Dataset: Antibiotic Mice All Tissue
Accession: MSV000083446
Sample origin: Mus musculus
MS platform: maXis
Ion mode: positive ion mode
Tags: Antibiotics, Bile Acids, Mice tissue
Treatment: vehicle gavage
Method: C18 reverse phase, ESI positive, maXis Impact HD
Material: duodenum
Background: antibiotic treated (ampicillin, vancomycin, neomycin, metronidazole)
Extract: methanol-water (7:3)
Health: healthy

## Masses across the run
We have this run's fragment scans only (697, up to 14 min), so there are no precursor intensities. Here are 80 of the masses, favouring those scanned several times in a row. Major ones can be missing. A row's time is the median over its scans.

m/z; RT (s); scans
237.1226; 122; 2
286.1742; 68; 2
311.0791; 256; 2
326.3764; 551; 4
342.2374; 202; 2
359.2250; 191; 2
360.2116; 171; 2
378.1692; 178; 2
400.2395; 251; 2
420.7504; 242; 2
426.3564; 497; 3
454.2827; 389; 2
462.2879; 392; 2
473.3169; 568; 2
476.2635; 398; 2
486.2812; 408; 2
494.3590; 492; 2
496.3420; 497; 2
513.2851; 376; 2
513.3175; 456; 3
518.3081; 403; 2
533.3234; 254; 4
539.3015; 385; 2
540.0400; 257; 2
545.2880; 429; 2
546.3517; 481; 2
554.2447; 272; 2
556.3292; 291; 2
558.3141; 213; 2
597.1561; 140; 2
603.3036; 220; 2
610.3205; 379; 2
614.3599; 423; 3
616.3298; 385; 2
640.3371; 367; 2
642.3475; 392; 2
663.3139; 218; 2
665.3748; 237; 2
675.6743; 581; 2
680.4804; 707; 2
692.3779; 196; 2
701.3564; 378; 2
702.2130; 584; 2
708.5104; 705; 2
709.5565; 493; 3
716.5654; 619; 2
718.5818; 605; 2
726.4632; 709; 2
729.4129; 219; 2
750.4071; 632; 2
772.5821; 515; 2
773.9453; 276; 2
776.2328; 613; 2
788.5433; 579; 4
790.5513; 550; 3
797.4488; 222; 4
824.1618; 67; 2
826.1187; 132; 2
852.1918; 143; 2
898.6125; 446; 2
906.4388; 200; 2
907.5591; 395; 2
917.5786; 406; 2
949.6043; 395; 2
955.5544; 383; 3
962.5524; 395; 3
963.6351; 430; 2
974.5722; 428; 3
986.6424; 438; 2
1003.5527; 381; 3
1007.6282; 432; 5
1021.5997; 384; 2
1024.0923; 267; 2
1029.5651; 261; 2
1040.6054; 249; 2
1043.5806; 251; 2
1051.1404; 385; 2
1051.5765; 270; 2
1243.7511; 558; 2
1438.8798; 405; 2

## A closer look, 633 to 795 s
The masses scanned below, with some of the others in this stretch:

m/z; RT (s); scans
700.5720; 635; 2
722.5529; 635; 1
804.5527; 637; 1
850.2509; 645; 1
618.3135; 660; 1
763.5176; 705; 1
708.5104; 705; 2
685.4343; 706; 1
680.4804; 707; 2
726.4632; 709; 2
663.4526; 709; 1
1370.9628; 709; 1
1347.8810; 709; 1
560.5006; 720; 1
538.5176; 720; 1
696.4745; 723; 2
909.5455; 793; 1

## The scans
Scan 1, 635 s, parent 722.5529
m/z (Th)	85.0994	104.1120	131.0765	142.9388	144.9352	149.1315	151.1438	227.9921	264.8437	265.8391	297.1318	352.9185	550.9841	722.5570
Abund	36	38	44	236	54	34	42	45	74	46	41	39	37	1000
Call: Composition C40H77NNaO8+; not identified further. This ion alone may not settle the call.

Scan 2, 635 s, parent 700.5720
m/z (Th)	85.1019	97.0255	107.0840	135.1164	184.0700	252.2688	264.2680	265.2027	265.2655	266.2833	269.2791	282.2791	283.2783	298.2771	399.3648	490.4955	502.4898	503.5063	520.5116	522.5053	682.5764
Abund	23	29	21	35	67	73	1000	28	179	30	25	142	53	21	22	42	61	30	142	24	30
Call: HexCer 18:1;O2/16:0, C40H77NO8, [M+H]+; hexosylceramide by its class-specific fragments.

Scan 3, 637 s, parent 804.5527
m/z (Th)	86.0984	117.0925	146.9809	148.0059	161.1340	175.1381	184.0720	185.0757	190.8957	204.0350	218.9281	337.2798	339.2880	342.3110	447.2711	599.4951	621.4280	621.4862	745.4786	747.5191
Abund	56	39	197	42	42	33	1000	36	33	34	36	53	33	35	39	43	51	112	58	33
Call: Lipid PC 38:7 (C46H78NO8P, [M+H]+); chains and positions are not fixed. Estimated probability 0.91.

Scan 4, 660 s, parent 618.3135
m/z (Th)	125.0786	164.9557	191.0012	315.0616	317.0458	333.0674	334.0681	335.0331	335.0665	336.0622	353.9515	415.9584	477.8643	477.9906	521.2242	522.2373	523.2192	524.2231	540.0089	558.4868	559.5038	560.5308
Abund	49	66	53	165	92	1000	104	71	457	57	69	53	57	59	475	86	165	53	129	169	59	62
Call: Formula candidates: C29H48NO13+ 0.10.

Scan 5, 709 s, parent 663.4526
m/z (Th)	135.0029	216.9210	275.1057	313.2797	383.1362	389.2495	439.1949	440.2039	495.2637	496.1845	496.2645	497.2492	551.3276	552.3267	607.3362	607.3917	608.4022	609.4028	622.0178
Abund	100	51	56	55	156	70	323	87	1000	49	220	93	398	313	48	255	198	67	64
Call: [M+H]+ of C42H63O4P, probably Tris(2,4-di-tert-butylphenyl)phosphate, CC(C)(C)c1ccc(OP(=O)(Oc2ccc(C(C)(C)C)cc2C(C)(C)C)Oc2ccc(C(C)(C)C)cc2C(C)(C)C)c(C(C)(C)C)c1. Estimated probability 0.81.
Chance of each structure for C42H63O4P [M+H]+:
0.81 Tris(2,4-di-tert-butylphenyl)phosphate, CC(C)(C)c1ccc(OP(=O)(Oc2ccc(C(C)(C)C)cc2C(C)(C)C)Oc2ccc(C(C)(C)C)cc2C(C)(C)C)c(C(C)(C)C)c1
0.19 something else

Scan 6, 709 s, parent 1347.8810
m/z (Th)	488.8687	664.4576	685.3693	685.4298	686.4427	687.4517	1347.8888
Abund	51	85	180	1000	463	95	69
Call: Comes out with scan 5, and together they fit one molecule, C42H63O4P, as [M+H]+ there and [2M+Na]+ here. The ion is then C84H126NaO8P2+.

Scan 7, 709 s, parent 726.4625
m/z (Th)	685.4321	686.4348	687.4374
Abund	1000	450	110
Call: Formula candidates: C35H68NO14+ 0.12.

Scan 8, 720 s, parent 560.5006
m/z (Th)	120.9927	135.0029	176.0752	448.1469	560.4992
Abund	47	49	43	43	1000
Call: Best ion formula, uncertain: C34H67NNaO3+. This scan alone may not settle the call.

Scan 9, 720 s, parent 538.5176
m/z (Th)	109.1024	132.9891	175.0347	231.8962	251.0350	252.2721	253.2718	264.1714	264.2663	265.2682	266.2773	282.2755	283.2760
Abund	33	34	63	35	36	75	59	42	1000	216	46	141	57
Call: [M+H]+ of Cer 18:1;O2/16:0, C34H67NO3 (rule-based lipid annotation).

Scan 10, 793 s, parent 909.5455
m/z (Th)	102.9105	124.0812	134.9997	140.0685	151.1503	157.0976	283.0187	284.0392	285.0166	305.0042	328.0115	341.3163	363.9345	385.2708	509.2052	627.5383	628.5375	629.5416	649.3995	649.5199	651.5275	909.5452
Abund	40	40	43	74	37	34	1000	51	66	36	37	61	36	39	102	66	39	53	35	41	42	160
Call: Likely the lipid PI 38:4 (C47H83O13P, [M+Na]+). Estimated probability 0.76.

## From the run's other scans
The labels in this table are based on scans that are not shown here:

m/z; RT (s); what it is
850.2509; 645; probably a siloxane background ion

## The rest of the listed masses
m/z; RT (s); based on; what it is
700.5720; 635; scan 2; HexCer 18:1;O2/16:0, C40H77NO8 [M+H]+
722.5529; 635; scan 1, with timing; probably [M+Na]+ of the molecule that gives 700.5720 (HexCer 18:1;O2/16:0)
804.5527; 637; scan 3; PC 38:7, C46H78NO8P [M+H]+
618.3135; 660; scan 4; unassigned
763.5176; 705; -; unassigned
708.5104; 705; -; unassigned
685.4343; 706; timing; probably [M+Na]+ of the molecule that gives 663.4526 (likely Tris(2,4-di-tert-butylphenyl)phosphate), usually a lab contaminant
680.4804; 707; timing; probably [M+NH4]+ of the molecule that gives 663.4526 (likely Tris(2,4-di-tert-butylphenyl)phosphate), usually a lab contaminant
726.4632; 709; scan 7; unassigned
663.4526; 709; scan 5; likely Tris(2,4-di-tert-butylphenyl)phosphate, C42H63O4P [M+H]+, usually a lab contaminant
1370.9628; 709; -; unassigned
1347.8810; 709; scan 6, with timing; probably [2M+Na]+ of the molecule that gives 663.4526 (likely Tris(2,4-di-tert-butylphenyl)phosphate), usually a lab contaminant
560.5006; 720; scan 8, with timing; probably [M+Na]+ of the molecule that gives 538.5176 (Cer 18:1;O2/16:0)
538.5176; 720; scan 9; Cer 18:1;O2/16:0, C34H67NO3 [M+H]+
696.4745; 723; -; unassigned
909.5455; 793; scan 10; likely PI 38:4, C47H83O13P [M+Na]+

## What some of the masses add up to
- At 635 s, 2 masses probably come from one molecule, HexCer 18:1;O2/16:0 (C40H77NO8): 700.5720 [M+H]+ and 722.5529 [M+Na]+.
- At 709 s, 4 masses probably come from one molecule, likely Tris(2,4-di-tert-butylphenyl)phosphate (C42H63O4P), usually a lab contaminant: 663.4526 [M+H]+, 685.4343 [M+Na]+, 680.4804 [M+NH4]+ and 1347.8810 [2M+Na]+.
- At 720 s, 2 masses probably come from one molecule, Cer 18:1;O2/16:0 (C34H67NO3): 538.5176 [M+H]+ and 560.5006 [M+Na]+.